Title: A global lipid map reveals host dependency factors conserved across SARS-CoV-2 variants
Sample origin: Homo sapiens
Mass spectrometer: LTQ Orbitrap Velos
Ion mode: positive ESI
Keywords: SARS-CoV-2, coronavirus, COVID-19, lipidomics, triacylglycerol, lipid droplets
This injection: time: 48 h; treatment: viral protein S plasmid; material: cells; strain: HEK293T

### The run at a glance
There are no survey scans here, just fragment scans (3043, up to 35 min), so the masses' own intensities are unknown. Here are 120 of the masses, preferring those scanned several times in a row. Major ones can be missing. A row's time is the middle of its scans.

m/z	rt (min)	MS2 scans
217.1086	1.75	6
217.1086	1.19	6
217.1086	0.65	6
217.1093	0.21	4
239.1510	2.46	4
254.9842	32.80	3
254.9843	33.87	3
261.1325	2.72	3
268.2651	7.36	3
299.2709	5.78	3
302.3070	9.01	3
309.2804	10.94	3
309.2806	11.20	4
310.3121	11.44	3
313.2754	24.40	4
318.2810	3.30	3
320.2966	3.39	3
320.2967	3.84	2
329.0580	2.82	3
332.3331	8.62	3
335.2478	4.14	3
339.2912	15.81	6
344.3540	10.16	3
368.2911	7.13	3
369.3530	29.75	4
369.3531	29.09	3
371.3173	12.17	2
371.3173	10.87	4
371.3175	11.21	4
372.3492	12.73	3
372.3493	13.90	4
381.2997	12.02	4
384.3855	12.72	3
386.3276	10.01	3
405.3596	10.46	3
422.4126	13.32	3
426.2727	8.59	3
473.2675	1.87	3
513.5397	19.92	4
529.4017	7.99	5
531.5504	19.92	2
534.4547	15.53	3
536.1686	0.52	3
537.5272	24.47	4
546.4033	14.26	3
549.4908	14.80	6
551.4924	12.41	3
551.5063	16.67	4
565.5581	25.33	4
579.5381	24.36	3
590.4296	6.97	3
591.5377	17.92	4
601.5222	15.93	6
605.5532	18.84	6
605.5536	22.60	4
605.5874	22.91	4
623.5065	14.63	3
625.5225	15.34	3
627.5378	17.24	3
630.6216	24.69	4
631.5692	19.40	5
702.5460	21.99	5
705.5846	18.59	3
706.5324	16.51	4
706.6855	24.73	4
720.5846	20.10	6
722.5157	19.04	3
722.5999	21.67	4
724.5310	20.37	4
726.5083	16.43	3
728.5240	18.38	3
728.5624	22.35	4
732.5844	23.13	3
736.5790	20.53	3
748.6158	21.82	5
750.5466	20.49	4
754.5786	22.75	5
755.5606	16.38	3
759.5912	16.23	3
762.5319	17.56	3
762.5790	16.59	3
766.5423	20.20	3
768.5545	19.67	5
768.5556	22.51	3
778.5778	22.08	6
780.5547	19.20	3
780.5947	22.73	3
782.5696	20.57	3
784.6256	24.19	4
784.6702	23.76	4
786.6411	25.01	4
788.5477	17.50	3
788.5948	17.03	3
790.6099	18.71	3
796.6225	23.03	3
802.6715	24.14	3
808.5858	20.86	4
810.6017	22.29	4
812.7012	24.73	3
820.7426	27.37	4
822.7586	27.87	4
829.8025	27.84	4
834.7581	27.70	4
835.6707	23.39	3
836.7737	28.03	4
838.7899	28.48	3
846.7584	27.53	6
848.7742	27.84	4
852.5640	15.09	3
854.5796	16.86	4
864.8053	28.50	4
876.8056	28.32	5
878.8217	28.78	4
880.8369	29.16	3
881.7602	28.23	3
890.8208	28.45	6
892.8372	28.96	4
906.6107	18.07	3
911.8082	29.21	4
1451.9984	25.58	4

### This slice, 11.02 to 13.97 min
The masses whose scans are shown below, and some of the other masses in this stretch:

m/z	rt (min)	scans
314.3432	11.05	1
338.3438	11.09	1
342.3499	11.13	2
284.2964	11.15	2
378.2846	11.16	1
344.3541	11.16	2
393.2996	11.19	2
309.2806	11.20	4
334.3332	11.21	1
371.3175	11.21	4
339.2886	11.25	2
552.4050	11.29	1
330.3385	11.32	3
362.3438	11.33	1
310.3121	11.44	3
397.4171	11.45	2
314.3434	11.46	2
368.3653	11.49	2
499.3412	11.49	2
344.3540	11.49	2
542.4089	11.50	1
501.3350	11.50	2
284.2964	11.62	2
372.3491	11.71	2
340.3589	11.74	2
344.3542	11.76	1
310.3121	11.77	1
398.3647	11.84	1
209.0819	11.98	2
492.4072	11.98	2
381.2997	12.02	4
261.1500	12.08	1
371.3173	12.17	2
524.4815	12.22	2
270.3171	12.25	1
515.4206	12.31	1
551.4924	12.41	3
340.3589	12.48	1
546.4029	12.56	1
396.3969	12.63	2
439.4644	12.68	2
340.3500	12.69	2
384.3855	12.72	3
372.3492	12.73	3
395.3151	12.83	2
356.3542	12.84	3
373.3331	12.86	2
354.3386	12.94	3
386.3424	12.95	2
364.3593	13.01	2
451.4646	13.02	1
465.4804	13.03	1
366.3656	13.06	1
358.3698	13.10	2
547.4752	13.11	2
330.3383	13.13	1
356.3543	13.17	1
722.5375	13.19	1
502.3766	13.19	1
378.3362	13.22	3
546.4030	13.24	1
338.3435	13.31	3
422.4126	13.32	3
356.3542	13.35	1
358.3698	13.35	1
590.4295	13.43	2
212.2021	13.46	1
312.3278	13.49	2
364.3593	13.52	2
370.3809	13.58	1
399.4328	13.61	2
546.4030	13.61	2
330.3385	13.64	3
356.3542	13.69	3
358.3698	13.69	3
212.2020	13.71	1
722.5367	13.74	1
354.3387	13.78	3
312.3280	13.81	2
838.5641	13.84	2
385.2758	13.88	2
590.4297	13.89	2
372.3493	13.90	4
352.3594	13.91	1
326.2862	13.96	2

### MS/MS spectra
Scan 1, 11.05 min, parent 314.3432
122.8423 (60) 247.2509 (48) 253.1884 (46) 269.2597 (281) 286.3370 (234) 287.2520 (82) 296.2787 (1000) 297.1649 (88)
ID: Best ion formula, uncertain: C20H44NO+. This scan alone may not settle the call. Some main peaks are unassigned, so the spectrum may be mixed.

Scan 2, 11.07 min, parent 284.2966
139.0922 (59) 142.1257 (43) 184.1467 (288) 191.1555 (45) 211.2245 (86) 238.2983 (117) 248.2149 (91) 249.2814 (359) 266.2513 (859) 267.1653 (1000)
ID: Ion formula C18H38NO+; adduct and structure open. This scan alone may not settle the call. Some main peaks are unassigned, so the spectrum may be mixed.

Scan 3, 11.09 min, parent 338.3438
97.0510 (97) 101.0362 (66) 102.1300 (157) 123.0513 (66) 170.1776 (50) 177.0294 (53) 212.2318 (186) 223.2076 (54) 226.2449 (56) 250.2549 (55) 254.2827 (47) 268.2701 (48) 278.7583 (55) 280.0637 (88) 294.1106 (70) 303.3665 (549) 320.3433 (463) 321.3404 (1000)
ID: Best ion formula, uncertain: C22H44NO+. Some main peaks are unassigned, so the spectrum may be mixed.

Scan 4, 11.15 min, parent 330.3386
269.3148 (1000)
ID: Best ion formula, uncertain: C20H44NO2+. Some main peaks are unassigned, so the spectrum may be mixed.

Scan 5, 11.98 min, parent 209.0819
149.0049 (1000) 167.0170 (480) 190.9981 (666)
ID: Best ion formula, uncertain: C11H13O4+. Some main peaks are unassigned, so the spectrum may be mixed.

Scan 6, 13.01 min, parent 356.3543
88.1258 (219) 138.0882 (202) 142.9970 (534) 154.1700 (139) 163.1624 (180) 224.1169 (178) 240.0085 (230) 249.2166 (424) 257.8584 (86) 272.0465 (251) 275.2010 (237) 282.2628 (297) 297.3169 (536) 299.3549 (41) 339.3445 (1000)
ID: Best ion formula, uncertain: C22H46NO2+. Some main peaks are unassigned, so the spectrum may be mixed.

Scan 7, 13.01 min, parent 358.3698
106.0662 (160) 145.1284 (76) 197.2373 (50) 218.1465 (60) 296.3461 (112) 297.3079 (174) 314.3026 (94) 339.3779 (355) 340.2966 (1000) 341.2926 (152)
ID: Ion formula C22H48NO2+; adduct and structure open. Some main peaks are unassigned, so the spectrum may be mixed.

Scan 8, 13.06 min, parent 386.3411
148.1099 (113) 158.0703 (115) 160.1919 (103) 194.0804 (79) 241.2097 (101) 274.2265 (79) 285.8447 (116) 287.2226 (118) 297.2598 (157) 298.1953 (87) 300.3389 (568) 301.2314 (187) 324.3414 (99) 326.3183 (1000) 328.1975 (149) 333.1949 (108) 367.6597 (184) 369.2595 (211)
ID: Best ion formula, uncertain: C24H45NNaO+. Another ion of the same compound would help confirm this. Some main peaks are unassigned, so the spectrum may be mixed.

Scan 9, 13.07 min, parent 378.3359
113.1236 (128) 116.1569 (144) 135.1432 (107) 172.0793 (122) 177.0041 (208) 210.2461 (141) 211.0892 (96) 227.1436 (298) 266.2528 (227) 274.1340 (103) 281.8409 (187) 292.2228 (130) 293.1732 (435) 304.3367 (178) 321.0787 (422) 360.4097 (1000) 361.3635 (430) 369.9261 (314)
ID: Ion formula C22H45NNaO2+; adduct and structure open. Another ion of the same compound would help confirm this. Some main peaks are unassigned, so the spectrum may be mixed.

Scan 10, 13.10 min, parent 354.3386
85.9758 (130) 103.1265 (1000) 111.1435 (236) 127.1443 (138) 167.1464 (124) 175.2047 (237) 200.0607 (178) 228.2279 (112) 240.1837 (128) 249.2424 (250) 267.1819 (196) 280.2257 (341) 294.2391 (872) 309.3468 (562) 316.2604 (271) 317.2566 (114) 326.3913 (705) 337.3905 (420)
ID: Best ion formula, uncertain: C22H44NO2+. Some main peaks are unassigned, so the spectrum may be mixed.

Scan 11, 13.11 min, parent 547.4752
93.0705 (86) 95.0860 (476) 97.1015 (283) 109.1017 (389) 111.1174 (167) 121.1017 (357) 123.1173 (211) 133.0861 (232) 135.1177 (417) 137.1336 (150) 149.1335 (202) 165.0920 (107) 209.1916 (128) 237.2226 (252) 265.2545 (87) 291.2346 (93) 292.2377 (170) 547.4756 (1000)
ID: Best ion formula, uncertain: C35H63O4+.
Peak assignments: m/z 93.0705 C7H9+; m/z 95.0860 C7H11+; m/z 97.1015 C7H13+; m/z 109.1017 C8H13+; m/z 111.1174 C8H15+; m/z 121.1017 C9H13+; m/z 123.1173 C9H15+; m/z 135.1177 C10H15+; m/z 137.1336 C10H17+; m/z 149.1335 C11H17+; m/z 165.0920 C10H13O2+; m/z 209.1916 C14H25O+; m/z 237.2226 C16H29O+; m/z 265.2545 C18H33O+; m/z 291.2346 C19H31O2+; m/z 547.4756 C35H63O4+ (precursor)

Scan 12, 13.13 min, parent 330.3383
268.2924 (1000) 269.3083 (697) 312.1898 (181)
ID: Ion formula C20H44NO2+; adduct and structure open. Some main peaks are unassigned, so the spectrum may be mixed.

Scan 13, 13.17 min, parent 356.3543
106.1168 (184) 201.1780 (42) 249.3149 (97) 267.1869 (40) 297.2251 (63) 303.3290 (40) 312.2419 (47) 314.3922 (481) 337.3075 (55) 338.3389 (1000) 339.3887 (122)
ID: Best ion formula, uncertain: C22H46NO2+.

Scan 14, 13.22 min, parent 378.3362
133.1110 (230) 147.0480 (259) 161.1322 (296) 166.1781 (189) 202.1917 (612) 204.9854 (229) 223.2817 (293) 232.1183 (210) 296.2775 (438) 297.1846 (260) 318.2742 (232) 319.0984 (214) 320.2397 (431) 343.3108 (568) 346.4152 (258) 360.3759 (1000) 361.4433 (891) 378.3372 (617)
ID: Ion formula C22H45NNaO2+; adduct and structure open. Another ion of the same compound would help confirm this. Some main peaks are unassigned, so the spectrum may be mixed.

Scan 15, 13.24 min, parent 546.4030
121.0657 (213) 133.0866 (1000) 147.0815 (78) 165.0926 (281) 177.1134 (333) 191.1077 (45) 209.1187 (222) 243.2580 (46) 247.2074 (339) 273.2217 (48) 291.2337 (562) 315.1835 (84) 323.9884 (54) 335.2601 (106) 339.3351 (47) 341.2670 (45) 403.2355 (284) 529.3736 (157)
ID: [M+NH4]+ of C29H52O8; a weak lead is CCCCCCCCCc1ccc(OCCOCCOCCOCCOCCOCCOCCO)cc1 or something close to it. Estimated probability 0.51.
Possible structures for C29H52O8 [M+NH4]+ (probability): 21% CCCCCCCCCc1ccc(OCCOCCOCCOCCOCCOCCOCCO)cc1; 17% CCCCCCC(C)(C)c1ccc(OCCOCCOCCOCCOCCOCCOCCO)cc1; 62% none of these
Peak assignments: m/z 121.0657 C8H9O+; m/z 147.0815 C10H11O+; m/z 165.0926 C10H13O2+; m/z 191.1077 C12H15O2+; m/z 209.1187 C12H17O3+; m/z 247.2074 C17H27O+; m/z 291.2337 C19H31O2+; m/z 403.2355 C20H35O8+

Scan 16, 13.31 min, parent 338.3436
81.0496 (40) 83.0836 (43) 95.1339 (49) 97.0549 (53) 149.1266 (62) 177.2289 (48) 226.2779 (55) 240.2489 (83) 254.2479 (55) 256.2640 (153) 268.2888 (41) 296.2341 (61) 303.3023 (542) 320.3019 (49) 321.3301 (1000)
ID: Ion formula C22H44NO+; adduct and structure open. This scan alone may not settle the call. Some main peaks are unassigned, so the spectrum may be mixed.

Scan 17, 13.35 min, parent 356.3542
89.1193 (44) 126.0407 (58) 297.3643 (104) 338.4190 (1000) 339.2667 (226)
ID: Ion formula C22H46NO2+; adduct and structure open. This scan alone may not settle the call. Some main peaks are unassigned, so the spectrum may be mixed.

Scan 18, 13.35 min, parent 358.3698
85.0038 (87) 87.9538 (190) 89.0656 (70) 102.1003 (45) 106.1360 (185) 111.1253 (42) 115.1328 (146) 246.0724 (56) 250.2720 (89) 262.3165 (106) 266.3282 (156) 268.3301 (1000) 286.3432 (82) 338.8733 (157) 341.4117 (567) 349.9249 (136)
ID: Best ion formula, uncertain: C22H48NO2+.

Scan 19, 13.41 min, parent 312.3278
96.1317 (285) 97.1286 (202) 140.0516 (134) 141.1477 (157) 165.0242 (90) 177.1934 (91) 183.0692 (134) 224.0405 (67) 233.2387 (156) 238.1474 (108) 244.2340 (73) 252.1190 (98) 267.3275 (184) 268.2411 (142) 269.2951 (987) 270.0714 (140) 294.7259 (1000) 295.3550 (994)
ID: Best ion formula, uncertain: C20H42NO+. This scan alone may not settle the call. Some main peaks are unassigned, so the spectrum may be mixed.

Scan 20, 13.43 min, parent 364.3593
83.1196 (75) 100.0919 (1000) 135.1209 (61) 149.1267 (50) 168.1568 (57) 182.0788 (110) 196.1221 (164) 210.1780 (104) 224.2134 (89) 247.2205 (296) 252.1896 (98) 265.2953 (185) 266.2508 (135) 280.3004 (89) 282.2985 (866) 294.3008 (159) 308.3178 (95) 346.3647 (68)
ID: Best ion formula, uncertain: C24H46NO+. This scan alone may not settle the call. Some main peaks are unassigned, so the spectrum may be mixed.

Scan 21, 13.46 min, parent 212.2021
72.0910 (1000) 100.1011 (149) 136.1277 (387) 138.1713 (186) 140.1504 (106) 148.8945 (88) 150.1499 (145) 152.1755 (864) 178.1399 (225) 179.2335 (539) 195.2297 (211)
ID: Ion formula C13H26NO+; adduct and structure open. This scan alone may not settle the call. Some main peaks are unassigned, so the spectrum may be mixed.

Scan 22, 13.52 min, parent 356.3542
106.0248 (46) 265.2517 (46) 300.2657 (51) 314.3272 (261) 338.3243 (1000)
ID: Best ion formula, uncertain: C22H46NO2+. Some main peaks are unassigned, so the spectrum may be mixed.

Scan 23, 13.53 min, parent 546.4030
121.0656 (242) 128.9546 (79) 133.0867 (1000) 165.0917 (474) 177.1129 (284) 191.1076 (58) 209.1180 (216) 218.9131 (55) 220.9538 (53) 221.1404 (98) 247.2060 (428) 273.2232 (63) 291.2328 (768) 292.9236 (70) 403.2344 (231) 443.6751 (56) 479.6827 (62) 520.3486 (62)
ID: [M+NH4]+ of C29H52O8; a weak lead is CCCCCCCCCc1ccc(OCCOCCOCCOCCOCCOCCOCCO)cc1 or something close to it. Estimated probability 0.51.
Possible structures for C29H52O8 [M+NH4]+ (probability): 21% CCCCCCCCCc1ccc(OCCOCCOCCOCCOCCOCCOCCO)cc1; 17% CCCCCCC(C)(C)c1ccc(OCCOCCOCCOCCOCCOCCOCCO)cc1; 62% none of these
Peak assignments: m/z 121.0656 C8H9O+; m/z 165.0917 C10H13O2+; m/z 191.1076 C12H15O2+; m/z 209.1180 C12H17O3+; m/z 273.2232 C19H29O+; m/z 291.2328 C19H31O2+; m/z 403.2344 C20H35O8+

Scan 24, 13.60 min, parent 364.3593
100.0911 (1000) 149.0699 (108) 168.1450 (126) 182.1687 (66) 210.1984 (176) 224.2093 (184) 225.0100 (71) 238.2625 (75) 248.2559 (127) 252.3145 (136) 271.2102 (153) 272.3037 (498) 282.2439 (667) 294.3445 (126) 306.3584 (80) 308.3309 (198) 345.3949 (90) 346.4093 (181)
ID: Ion formula C24H46NO+; adduct and structure open. This scan alone may not settle the call. Some main peaks are unassigned, so the spectrum may be mixed.

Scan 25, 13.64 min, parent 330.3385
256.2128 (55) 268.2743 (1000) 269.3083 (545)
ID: Ion formula C20H44NO2+; adduct and structure open.

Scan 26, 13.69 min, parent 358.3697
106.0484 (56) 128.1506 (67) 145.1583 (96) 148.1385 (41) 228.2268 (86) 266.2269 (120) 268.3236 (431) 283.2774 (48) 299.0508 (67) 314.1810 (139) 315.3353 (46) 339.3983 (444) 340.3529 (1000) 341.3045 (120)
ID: Best ion formula, uncertain: C22H48NO2+. This scan alone may not settle the call.

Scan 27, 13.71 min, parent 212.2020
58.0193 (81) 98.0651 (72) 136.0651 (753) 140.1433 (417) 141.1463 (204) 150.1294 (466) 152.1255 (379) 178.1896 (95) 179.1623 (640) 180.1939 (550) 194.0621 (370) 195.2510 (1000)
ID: Best ion formula, uncertain: C13H26NO+. This scan alone may not settle the call. Some main peaks are unassigned, so the spectrum may be mixed.

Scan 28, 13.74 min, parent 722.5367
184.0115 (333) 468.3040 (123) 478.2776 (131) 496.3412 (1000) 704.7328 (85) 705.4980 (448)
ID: Best ion formula, uncertain: C38H77NO9P+. This scan alone may not settle the call.

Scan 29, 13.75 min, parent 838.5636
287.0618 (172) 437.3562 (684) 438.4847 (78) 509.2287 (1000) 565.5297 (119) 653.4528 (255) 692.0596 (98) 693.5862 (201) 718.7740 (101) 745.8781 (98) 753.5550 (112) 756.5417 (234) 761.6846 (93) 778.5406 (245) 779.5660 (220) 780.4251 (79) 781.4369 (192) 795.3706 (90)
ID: Best ion formula, uncertain: C46H81NO10P+. This scan alone may not settle the call.

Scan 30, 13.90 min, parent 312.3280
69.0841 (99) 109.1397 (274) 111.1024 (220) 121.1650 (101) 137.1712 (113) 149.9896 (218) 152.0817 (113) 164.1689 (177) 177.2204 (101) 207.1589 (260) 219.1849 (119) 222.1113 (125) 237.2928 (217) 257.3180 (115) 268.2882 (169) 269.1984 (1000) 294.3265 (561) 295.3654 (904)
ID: Best ion formula, uncertain: C20H42NO+. This scan alone may not settle the call. Some main peaks are unassigned, so the spectrum may be mixed.

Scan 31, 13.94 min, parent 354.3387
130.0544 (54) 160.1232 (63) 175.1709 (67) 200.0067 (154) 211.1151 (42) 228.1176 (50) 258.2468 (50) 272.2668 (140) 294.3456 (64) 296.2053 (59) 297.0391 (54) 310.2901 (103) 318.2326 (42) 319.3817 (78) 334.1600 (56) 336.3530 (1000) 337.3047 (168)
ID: Best ion formula, uncertain: C22H44NO2+. This scan alone may not settle the call. Some main peaks are unassigned, so the spectrum may be mixed.

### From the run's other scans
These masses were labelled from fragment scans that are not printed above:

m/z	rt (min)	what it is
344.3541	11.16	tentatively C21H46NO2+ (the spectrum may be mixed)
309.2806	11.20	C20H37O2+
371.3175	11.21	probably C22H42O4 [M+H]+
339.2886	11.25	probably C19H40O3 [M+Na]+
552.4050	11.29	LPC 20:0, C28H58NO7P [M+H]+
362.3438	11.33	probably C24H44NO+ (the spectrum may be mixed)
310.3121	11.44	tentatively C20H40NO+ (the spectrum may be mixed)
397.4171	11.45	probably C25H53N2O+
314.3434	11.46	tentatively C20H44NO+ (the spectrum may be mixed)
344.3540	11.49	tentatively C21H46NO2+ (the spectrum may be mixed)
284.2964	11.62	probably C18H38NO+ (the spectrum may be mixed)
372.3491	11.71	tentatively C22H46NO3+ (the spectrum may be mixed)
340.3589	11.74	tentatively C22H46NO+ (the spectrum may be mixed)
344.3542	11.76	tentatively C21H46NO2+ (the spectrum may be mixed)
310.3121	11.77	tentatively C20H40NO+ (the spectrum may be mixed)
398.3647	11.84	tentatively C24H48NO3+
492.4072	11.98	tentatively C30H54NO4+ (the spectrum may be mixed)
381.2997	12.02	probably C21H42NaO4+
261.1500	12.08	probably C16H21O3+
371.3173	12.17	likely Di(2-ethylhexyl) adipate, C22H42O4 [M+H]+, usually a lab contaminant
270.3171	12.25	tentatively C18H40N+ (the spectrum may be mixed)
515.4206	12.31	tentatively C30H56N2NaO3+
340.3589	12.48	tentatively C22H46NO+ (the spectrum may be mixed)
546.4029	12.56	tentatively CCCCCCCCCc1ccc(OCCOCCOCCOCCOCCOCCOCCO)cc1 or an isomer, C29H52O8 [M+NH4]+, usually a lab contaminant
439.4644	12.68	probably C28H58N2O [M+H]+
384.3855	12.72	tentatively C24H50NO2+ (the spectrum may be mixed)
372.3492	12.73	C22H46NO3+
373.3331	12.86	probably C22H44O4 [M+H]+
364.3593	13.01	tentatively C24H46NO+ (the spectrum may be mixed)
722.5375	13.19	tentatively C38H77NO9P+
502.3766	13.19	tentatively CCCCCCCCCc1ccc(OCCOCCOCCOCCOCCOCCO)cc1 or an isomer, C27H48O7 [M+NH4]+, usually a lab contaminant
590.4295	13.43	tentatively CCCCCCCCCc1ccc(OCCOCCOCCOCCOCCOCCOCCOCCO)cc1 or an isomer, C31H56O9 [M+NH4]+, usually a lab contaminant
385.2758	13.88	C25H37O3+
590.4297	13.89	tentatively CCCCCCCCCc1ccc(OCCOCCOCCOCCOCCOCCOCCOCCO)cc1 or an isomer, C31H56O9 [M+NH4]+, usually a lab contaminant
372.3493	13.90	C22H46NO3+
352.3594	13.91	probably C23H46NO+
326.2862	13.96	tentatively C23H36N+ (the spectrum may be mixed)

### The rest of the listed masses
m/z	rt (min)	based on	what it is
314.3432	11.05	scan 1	tentatively C20H44NO+ (the spectrum may be mixed)
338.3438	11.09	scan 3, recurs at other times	tentatively C22H44NO+ (the spectrum may be mixed) (perhaps background, or a peak's tail)
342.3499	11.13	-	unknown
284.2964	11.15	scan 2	probably C18H38NO+ (the spectrum may be mixed)
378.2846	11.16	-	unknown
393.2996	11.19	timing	probably [M+Na]+ of the molecule that gives 371.3175 (C22H42O4)
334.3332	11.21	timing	probably [M+NH4]+ of the molecule that gives 339.2886 (C19H40O3)
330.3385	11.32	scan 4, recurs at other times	tentatively C20H44NO2+ (the spectrum may be mixed) (perhaps background, or a peak's tail)
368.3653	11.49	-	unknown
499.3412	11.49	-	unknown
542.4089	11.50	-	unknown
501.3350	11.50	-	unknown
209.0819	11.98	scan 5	tentatively C11H13O4+ (the spectrum may be mixed)
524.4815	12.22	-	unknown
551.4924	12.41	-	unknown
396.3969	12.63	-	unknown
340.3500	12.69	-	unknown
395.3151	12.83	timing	probably [M+Na]+ of the molecule that gives 373.3331 (C22H44O4)
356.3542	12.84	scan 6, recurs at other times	tentatively C22H46NO2+ (the spectrum may be mixed) (perhaps background, or a peak's tail)
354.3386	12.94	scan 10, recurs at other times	tentatively C22H44NO2+ (the spectrum may be mixed) (perhaps background, or a peak's tail)
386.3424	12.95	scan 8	tentatively C24H45NNaO+ (the spectrum may be mixed)
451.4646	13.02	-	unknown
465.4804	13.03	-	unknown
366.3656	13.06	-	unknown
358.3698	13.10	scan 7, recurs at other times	probably C22H48NO2+ (the spectrum may be mixed) (perhaps background, or a peak's tail)
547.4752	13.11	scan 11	tentatively C35H63O4+
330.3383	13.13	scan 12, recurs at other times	probably C20H44NO2+ (the spectrum may be mixed) (perhaps background, or a peak's tail)
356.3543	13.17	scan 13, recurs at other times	tentatively C22H46NO2+ (perhaps background, or a peak's tail)
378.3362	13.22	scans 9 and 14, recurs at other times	probably C22H45NNaO2+ (the spectrum may be mixed) (perhaps background, or a peak's tail)
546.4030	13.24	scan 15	tentatively CCCCCCCCCc1ccc(OCCOCCOCCOCCOCCOCCOCCO)cc1 or an isomer, C29H52O8 [M+NH4]+, usually a lab contaminant
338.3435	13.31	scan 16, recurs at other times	probably C22H44NO+ (the spectrum may be mixed) (perhaps background, or a peak's tail)
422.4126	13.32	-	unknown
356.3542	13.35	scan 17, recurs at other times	probably C22H46NO2+ (the spectrum may be mixed) (perhaps background, or a peak's tail)
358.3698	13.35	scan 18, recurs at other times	tentatively C22H48NO2+ (perhaps background, or a peak's tail)
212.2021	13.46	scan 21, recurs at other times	probably C13H26NO+ (the spectrum may be mixed) (perhaps background, or a peak's tail)
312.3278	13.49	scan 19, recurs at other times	tentatively C20H42NO+ (the spectrum may be mixed) (perhaps background, or a peak's tail)
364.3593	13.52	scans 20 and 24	tentatively C24H46NO+ (the spectrum may be mixed)
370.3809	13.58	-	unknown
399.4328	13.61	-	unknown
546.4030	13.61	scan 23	tentatively CCCCCCCCCc1ccc(OCCOCCOCCOCCOCCOCCOCCO)cc1 or an isomer, C29H52O8 [M+NH4]+, usually a lab contaminant
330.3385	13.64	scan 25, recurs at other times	probably C20H44NO2+ (perhaps background, or a peak's tail)
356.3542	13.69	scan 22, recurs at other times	tentatively C22H46NO2+ (the spectrum may be mixed) (perhaps background, or a peak's tail)
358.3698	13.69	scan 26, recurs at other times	tentatively C22H48NO2+ (perhaps background, or a peak's tail)
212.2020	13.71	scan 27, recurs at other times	tentatively C13H26NO+ (the spectrum may be mixed) (perhaps background, or a peak's tail)
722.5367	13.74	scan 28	tentatively C38H77NO9P+
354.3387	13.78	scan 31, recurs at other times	tentatively C22H44NO2+ (the spectrum may be mixed) (perhaps background, or a peak's tail)
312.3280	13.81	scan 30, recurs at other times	tentatively C20H42NO+ (the spectrum may be mixed) (perhaps background, or a peak's tail)
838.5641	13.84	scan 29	tentatively C46H81NO10P+

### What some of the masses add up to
- At 11.21 min, 2 masses probably come from one molecule, C22H42O4: 371.3175 [M+H]+ and 393.2996 [M+Na]+.
- At 11.25 min, 2 masses probably come from one molecule, C19H40O3: 339.2886 [M+Na]+ and 334.3332 [M+NH4]+.
- At 12.86 min, 2 masses probably come from one molecule, C22H44O4: 373.3331 [M+H]+ and 395.3151 [M+Na]+.